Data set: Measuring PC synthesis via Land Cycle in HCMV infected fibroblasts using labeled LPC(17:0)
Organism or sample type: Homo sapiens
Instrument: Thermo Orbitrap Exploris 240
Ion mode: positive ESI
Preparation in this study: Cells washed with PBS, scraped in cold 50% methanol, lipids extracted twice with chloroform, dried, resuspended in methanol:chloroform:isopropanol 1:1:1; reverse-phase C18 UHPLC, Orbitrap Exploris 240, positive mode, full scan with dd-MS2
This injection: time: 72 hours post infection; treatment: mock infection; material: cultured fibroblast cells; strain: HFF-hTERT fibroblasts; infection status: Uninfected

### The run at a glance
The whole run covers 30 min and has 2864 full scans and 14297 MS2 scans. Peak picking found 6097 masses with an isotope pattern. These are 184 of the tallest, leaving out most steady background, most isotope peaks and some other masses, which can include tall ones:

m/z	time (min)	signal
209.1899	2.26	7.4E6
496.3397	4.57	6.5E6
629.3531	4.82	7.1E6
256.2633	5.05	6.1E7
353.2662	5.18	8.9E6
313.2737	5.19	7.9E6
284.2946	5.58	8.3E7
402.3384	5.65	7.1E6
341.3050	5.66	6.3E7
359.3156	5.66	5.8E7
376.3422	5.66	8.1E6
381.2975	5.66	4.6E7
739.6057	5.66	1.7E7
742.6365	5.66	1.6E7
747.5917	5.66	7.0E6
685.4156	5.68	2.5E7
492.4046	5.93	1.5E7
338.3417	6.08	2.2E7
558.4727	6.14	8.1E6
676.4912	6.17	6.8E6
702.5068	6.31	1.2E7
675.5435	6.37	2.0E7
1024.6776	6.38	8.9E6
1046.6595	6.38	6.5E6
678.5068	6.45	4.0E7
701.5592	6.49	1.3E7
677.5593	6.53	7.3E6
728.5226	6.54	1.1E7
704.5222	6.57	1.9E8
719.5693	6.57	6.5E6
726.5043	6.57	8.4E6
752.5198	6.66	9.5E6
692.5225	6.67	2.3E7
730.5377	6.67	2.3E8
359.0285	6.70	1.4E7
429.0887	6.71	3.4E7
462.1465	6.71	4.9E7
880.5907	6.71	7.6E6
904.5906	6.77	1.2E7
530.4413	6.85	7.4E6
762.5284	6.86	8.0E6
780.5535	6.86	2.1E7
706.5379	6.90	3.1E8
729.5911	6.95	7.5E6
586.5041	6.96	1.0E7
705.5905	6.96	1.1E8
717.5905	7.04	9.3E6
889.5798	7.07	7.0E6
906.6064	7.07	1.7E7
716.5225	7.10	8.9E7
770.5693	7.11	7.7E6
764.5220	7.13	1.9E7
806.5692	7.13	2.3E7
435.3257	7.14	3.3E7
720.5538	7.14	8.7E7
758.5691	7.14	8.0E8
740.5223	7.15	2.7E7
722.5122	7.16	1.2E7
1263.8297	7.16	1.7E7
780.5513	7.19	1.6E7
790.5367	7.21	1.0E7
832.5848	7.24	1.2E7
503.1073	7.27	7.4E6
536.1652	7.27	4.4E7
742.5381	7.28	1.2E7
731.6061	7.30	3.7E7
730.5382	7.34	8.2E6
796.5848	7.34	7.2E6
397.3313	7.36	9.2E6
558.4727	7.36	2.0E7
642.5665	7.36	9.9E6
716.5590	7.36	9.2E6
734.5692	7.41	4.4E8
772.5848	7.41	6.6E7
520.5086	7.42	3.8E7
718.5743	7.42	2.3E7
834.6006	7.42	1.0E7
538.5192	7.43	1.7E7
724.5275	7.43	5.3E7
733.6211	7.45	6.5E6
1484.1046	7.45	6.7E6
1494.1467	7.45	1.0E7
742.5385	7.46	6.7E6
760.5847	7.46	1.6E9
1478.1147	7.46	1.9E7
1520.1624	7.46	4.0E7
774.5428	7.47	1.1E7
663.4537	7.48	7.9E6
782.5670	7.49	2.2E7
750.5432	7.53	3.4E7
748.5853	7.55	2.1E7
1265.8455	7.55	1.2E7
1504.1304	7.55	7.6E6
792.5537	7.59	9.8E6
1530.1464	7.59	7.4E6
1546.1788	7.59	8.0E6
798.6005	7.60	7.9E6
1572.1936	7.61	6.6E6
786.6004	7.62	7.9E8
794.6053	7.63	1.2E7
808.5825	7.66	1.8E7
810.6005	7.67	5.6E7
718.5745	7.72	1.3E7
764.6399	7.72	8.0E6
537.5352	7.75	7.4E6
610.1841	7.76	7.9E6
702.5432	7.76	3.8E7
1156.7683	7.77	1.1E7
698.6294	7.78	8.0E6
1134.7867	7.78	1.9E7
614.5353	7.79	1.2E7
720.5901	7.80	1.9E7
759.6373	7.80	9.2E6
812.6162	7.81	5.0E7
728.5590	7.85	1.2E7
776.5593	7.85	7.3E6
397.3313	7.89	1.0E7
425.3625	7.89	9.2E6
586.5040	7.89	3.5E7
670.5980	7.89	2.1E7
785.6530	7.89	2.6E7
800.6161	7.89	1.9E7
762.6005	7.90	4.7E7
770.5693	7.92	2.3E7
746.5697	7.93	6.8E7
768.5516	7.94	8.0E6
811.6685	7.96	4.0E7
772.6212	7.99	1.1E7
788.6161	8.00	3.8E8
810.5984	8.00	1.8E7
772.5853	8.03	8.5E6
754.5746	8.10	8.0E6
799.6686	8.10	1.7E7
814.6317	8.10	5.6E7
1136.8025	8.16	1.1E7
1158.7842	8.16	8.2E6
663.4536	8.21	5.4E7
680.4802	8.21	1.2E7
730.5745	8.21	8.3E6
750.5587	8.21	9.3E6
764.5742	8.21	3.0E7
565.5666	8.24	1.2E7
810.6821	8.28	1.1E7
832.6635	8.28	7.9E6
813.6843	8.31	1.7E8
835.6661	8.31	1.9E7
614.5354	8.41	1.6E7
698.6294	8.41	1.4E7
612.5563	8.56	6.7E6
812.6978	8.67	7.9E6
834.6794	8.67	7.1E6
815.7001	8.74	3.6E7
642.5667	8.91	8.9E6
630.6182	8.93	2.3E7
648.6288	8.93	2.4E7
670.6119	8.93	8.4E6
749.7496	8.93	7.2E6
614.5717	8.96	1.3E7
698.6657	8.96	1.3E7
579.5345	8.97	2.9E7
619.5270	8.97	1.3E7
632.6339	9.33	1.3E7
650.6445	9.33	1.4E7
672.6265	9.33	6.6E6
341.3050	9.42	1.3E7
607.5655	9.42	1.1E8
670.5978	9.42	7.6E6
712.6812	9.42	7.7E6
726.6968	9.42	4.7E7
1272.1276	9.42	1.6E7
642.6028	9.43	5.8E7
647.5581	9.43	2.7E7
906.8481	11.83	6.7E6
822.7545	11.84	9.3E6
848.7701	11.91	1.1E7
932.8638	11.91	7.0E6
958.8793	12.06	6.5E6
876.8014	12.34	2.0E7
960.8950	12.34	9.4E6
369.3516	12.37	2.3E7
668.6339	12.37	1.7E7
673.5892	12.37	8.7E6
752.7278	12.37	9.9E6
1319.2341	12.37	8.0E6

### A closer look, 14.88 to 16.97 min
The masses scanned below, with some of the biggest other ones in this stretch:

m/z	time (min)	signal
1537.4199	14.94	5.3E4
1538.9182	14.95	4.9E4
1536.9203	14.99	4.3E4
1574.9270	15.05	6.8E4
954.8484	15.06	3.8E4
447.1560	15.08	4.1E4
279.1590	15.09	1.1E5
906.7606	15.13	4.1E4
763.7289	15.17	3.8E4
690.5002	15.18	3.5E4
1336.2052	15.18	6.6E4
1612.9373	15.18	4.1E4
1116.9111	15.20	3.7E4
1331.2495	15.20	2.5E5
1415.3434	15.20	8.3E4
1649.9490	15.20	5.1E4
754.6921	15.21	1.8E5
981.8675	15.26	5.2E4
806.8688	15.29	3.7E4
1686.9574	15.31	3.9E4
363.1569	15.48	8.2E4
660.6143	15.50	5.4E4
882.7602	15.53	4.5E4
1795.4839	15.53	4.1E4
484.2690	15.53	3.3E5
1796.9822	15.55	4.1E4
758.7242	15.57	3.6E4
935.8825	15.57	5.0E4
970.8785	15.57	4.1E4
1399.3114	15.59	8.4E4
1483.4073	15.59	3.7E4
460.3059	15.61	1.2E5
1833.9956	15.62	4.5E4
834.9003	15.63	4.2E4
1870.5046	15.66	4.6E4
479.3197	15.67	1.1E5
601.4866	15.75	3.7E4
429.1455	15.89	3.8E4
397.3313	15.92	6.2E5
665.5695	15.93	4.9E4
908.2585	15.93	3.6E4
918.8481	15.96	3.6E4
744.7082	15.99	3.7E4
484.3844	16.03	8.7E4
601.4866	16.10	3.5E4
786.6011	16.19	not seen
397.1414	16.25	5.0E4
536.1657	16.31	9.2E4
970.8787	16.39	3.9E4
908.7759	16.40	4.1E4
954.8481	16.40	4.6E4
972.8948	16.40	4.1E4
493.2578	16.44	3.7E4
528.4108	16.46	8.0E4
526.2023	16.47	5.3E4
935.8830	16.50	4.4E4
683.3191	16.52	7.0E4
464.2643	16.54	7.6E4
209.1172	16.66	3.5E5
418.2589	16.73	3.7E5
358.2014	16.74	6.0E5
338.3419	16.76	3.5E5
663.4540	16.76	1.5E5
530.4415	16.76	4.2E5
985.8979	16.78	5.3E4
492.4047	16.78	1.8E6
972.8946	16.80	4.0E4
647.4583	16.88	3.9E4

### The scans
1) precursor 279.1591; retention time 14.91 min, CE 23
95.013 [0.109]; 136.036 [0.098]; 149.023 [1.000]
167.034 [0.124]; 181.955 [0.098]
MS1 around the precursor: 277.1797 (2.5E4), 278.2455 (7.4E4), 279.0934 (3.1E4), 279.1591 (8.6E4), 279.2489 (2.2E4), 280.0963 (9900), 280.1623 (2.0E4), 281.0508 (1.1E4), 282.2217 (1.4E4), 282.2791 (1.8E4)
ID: C16H23O4+; most likely C16H22O4 as [M+H]+. No structure assigned. Class: Benzene and substituted derivatives.
Peak formulas, by exact mass:
95.013 C5H3O2+
149.023 C8H5O3+
167.034 C8H7O4+

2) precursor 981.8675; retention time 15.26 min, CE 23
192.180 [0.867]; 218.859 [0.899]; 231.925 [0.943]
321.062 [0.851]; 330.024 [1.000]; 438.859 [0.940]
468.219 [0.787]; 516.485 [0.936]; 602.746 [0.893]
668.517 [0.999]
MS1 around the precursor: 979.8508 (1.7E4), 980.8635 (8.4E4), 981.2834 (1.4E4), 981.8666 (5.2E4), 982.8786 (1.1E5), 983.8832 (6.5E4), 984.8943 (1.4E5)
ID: Ion formula probably C63H114NO6+. What was isolated is the M+1 isotope of that ion.

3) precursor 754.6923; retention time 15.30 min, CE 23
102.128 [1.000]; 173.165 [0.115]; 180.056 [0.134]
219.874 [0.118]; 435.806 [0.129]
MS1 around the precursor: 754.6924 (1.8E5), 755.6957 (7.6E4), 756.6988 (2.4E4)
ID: Ion formula probably C46H92NO6+.

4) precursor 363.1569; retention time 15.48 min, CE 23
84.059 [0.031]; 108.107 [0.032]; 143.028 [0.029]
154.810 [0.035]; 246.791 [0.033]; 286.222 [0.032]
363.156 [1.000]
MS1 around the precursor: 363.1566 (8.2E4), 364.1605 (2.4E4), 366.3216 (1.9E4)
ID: Ion formula probably C21H24NaO4+. Another ion of the same compound would help confirm this.

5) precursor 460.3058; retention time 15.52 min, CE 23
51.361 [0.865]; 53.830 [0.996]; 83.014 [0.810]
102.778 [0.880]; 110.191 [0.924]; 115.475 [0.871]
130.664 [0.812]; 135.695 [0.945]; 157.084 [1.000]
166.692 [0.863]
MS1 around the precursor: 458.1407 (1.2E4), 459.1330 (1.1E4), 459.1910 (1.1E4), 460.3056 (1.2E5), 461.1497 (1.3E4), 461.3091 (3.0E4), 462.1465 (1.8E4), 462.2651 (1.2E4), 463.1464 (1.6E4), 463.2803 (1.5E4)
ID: Ion formula probably C27H42NO5+. Another ion of the same compound would help confirm this. Much of the strong signal is not assigned to this ion.

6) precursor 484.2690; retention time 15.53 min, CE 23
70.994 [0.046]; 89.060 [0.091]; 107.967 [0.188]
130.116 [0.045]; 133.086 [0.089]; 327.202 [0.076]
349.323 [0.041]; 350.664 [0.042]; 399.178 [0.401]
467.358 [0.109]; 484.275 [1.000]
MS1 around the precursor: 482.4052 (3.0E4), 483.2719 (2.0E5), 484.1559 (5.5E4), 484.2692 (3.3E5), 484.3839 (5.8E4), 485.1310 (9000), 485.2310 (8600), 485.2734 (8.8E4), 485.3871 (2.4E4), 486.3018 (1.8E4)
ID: Unknown.

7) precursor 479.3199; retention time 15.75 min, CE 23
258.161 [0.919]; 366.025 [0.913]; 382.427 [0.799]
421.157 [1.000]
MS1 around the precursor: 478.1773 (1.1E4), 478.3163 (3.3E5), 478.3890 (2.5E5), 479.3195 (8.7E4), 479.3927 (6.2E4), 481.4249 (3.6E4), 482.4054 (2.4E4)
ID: Ion formula probably C27H44NO6+. What was isolated is the M+1 isotope of that ion.

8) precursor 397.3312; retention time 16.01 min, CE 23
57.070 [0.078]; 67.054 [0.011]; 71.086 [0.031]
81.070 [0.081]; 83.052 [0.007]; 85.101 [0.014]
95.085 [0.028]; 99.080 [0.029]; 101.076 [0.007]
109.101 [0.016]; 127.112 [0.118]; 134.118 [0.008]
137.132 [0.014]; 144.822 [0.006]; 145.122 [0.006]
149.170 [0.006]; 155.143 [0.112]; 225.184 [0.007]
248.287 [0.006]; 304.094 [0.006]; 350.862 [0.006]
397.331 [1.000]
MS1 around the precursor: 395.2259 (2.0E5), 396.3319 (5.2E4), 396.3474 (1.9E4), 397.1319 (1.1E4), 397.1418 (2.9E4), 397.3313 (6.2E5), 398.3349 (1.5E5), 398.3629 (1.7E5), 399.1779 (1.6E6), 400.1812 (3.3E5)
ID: Ion formula C24H45O4+; adduct and structure open. Class: Fatty Acyls.
Structure candidates for C24H46O5 [M+H-H2O]+, most likely first:
[2-(hydroxymethyl)-2-(octanoyloxymethyl)butyl] decanoate, CCCCCCCCCC(=O)OCC(CC)(CO)COC(=O)CCCCCCC: 18%
none of these: 82%
Peak formulas, by exact mass:
57.070 C4H9+
67.054 C5H7+
71.086 C5H11+
81.070 C6H9+
85.101 C6H13+
95.085 C7H11+
99.080 C6H11O+
109.101 C8H13+
127.112 C8H15O+
137.132 C10H17+
145.122 C8H17O2+
155.143 C10H19O+
225.184 C14H25O2+
397.331 precursor

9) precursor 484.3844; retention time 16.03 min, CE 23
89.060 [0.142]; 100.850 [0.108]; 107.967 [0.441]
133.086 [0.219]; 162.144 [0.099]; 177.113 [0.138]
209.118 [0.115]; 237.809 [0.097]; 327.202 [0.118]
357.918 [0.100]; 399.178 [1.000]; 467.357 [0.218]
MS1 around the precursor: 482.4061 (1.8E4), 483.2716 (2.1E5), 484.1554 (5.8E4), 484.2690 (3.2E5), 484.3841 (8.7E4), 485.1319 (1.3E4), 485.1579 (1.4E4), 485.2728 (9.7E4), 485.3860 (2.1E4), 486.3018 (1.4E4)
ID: C24H54NO8+; most likely C24H50O8 as [M+NH4]+. No structure assigned. The spectrum may be mixed.

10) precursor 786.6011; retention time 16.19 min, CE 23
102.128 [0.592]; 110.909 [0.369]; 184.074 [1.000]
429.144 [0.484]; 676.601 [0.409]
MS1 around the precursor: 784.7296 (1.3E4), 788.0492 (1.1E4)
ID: Lipid: PC 36:2 (C44H84NO8P, [M+H]+).
Peak formulas, by exact mass:
102.128 C6H16N+
184.074 C5H15NO4P+

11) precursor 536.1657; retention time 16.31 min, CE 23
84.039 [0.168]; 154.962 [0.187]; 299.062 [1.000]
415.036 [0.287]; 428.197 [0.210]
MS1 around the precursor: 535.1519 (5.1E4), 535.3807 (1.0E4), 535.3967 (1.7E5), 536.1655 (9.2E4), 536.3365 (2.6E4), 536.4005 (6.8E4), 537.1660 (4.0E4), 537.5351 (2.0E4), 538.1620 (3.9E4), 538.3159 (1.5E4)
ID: Reads as siloxane background ion. A better scan would help confirm this. The spectrum may be mixed.

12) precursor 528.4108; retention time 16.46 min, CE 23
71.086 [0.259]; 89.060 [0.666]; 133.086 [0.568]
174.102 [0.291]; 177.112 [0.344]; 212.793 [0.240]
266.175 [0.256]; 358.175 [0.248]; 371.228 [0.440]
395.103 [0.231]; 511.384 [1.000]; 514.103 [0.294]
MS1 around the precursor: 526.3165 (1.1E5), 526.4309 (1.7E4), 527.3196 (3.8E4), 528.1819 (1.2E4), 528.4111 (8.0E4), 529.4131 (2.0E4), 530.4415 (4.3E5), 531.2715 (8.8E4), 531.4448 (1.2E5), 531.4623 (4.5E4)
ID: Ion formula C26H58NO9+; adduct and structure open. Class: Organooxygen compounds.
Peak formulas, by exact mass:
71.086 C5H11+
89.060 C4H9O2+
133.086 C6H13O3+
177.112 C8H17O4+
266.175 C15H24NO3+
371.228 C16H35O9+
511.384 C26H55O9+ (NH3 lost)

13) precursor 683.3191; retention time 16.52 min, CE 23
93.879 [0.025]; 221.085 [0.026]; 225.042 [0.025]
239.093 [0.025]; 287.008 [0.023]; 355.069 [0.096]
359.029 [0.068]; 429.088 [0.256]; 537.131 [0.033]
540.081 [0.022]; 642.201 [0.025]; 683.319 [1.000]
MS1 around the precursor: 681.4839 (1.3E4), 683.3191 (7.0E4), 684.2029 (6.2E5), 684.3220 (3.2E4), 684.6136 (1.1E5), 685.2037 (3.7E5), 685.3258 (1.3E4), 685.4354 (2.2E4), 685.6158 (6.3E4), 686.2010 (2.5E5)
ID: Reads as siloxane background ion.

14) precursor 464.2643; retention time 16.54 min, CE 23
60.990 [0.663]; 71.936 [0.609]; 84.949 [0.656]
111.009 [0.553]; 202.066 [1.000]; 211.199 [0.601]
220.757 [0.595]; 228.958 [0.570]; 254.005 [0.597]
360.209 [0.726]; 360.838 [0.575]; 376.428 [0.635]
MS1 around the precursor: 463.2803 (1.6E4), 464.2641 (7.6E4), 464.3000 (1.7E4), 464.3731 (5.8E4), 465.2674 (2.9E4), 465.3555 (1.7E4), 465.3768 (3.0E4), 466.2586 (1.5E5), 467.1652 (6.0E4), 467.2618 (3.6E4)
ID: Ion formula probably C25H38NO7+. Another ion of the same compound would help confirm this. Much of the strong signal is not assigned to this ion.

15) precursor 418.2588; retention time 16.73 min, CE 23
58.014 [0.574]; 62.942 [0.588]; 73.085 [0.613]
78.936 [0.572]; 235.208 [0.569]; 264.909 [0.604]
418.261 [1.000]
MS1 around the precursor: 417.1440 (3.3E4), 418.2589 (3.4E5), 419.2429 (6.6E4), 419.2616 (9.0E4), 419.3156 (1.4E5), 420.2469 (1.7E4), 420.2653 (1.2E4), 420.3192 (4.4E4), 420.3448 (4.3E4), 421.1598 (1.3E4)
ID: Ion formula probably C24H36NO5+. Another ion of the same compound would help confirm this.

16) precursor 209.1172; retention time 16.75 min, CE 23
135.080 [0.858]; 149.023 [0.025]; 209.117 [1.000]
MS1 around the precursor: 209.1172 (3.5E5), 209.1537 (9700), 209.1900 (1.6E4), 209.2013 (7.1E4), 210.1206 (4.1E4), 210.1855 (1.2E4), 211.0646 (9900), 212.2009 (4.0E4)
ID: C12H17O3+; most likely C12H16O3 as [M+H]+. No structure assigned.
Peak formulas, by exact mass:
135.080 C9H11O+ (C3H6O2 lost)
209.117 precursor

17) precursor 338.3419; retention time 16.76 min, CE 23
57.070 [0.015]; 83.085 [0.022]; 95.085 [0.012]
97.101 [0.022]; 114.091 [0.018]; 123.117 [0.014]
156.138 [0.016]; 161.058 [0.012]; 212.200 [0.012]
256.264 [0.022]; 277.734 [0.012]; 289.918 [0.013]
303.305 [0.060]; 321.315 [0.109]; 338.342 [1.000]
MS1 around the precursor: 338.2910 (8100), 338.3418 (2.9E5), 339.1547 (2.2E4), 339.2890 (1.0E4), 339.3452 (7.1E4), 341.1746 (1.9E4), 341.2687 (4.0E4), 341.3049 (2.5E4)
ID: A weak lead: FA 22:1 amide, C22H43NO, [M+H]+.
Peak formulas, by exact mass:
57.070 C4H9+
83.085 C6H11+
95.085 C7H11+
97.101 C7H13+
114.091 C6H12NO+
123.117 C9H15+
156.138 C9H18NO+
212.200 C13H26NO+
256.264 C16H34NO+ (C6H10 lost)
303.305 C22H39+ (H2O + NH3 lost)
321.315 C22H41O+ (NH3 lost)
338.342 precursor

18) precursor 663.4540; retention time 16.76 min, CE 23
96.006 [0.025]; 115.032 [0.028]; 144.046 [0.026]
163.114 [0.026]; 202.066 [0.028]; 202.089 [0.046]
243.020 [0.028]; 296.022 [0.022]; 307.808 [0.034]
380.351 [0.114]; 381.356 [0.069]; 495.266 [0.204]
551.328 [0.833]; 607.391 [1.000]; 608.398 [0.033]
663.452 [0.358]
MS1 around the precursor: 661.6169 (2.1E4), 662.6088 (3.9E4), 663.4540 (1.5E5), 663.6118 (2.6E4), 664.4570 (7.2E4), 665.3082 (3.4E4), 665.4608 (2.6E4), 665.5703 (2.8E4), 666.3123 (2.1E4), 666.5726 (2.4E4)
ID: Likely Tris(2,4-di-tert-butylphenyl)phosphate, CC(C)(C)c1ccc(OP(=O)(Oc2ccc(C(C)(C)C)cc2C(C)(C)C)Oc2ccc(C(C)(C)C)cc2C(C)(C)C)c(C(C)(C)C)c1 (C42H63O4P, [M+H]+). Class: Organic phosphoric acids and derivatives.
Structure candidates for C42H63O4P [M+H]+, most likely first:
Tris(2,4-di-tert-butylphenyl)phosphate, CC(C)(C)c1ccc(OP(=O)(Oc2ccc(C(C)(C)C)cc2C(C)(C)C)Oc2ccc(C(C)(C)C)cc2C(C)(C)C)c(C(C)(C)C)c1: 78%
none of these: 22%
Peak formulas, by exact mass:
495.266 C30H40O4P+
551.328 C34H48O4P+
607.391 C38H56O4P+ (C4H8 lost)
663.452 precursor

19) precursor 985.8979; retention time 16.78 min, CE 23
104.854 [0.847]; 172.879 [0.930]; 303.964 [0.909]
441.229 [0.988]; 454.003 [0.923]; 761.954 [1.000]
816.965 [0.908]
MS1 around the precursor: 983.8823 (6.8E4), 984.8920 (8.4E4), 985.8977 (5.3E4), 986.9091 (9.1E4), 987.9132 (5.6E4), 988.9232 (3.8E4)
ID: Ion formula probably C63H118NO6+. What was isolated is the M+1 isotope of that ion.

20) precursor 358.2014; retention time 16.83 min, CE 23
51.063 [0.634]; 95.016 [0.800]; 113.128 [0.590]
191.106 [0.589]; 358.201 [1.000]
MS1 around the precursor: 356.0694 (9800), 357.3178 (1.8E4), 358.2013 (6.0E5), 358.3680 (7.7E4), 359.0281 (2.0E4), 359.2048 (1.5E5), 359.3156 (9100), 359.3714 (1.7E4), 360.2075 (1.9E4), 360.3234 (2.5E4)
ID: Ion formula probably C21H28NO4+.

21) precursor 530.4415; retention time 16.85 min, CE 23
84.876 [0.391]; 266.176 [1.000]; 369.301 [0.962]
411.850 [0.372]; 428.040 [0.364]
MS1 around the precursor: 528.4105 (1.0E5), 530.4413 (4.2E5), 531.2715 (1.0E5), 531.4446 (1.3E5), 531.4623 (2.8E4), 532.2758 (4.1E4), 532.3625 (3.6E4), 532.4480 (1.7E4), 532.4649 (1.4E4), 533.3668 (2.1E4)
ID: Ion formula probably C30H60NO6+.

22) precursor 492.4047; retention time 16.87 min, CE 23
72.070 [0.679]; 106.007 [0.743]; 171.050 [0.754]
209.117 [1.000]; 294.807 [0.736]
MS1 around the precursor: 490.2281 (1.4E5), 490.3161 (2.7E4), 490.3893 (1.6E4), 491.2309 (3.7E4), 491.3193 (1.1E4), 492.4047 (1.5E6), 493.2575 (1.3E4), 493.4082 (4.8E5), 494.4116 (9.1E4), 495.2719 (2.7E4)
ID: Ion formula probably C30H54NO4+. A better scan would help confirm this. Much of the strong signal is not assigned to this ion.

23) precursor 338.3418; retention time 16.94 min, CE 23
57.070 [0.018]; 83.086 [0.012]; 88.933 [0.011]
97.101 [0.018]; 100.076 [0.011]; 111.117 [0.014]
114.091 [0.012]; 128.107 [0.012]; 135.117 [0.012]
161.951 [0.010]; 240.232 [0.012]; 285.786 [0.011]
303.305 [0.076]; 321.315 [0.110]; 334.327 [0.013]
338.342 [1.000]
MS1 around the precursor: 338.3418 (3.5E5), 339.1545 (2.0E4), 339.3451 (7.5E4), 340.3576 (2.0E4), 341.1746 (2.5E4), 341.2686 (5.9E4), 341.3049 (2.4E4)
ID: A weak lead: FA 22:1 amide, C22H43NO, [M+H]+.
Peak formulas, by exact mass:
57.070 C4H9+
83.086 C6H11+
97.101 C7H13+
100.076 C5H10NO+
111.117 C8H15+
114.091 C6H12NO+
128.107 C7H14NO+
135.117 C10H15+
240.232 C15H30NO+ (C7H14 lost)
303.305 C22H39+ (H2O + NH3 lost)
321.315 C22H41O+ (NH3 lost)
338.342 precursor

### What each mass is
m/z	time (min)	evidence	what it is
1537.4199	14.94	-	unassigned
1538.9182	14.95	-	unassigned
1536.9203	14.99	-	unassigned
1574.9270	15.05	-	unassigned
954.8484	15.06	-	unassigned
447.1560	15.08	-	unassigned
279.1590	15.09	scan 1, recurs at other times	probably C16H22O4 [M+H]+ (perhaps background, or a peak's tail)
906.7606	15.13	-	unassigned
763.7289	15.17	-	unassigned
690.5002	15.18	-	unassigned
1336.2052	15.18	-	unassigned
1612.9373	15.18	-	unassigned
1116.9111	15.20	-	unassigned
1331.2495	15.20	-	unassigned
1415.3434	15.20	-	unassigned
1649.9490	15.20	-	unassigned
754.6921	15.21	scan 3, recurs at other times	tentatively C46H92NO6+ (perhaps background, or a peak's tail)
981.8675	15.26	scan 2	perhaps an isotope peak of C63H114NO6+
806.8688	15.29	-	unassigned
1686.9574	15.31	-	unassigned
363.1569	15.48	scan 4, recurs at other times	tentatively C21H24NaO4+ (perhaps background, or a peak's tail)
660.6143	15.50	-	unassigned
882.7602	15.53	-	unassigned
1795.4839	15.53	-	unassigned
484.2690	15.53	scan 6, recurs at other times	unassigned (perhaps background, or a peak's tail)
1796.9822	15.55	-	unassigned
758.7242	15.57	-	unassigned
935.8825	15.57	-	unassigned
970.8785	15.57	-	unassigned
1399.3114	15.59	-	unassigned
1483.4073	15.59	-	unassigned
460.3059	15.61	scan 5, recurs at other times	tentatively C27H42NO5+ (the spectrum may be mixed) (perhaps background, or a peak's tail)
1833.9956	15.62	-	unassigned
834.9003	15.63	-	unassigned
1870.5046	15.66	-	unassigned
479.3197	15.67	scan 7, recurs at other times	perhaps an isotope peak of C27H44NO6+ (perhaps background, or a peak's tail)
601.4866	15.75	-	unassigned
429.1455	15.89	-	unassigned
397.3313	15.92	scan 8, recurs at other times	C24H45O4+ (perhaps background, or a peak's tail)
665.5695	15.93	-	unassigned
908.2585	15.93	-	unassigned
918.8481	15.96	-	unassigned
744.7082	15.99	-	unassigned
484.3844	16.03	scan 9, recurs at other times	probably C24H50O8 [M+NH4]+ (the spectrum may be mixed) (perhaps background, or a peak's tail)
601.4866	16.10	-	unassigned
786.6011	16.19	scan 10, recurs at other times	PC 36:2, C44H84NO8P [M+H]+ (not in the survey scan, so doubtful) (perhaps background, or a peak's tail)
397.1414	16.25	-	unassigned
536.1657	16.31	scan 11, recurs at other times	probably a siloxane background ion (perhaps background, or a peak's tail)
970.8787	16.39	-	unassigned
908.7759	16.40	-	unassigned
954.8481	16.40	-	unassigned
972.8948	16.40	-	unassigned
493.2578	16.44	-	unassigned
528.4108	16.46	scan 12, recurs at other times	C26H58NO9+ (perhaps background, or a peak's tail)
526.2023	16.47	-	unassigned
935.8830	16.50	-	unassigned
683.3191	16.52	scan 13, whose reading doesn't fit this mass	unassigned
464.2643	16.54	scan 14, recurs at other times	tentatively C25H38NO7+ (the spectrum may be mixed) (perhaps background, or a peak's tail)
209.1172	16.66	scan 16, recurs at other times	probably C12H16O3 [M+H]+ (perhaps background, or a peak's tail)
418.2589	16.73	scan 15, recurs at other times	tentatively C24H36NO5+ (perhaps background, or a peak's tail)
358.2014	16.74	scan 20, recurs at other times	tentatively C21H28NO4+ (perhaps background, or a peak's tail)
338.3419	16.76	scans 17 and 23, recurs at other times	tentatively FA 22:1 amide, C22H43NO [M+H]+, usually a lab contaminant (perhaps background, or a peak's tail)
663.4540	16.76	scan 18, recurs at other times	likely Tris(2,4-di-tert-butylphenyl)phosphate, C42H63O4P [M+H]+, usually a lab contaminant (perhaps background, or a peak's tail)
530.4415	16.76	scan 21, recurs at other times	tentatively C30H60NO6+ (perhaps background, or a peak's tail)
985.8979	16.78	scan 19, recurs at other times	perhaps an isotope peak of C63H118NO6+ (perhaps background, or a peak's tail)
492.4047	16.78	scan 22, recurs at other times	tentatively C30H54NO4+ (the spectrum may be mixed) (perhaps background, or a peak's tail)
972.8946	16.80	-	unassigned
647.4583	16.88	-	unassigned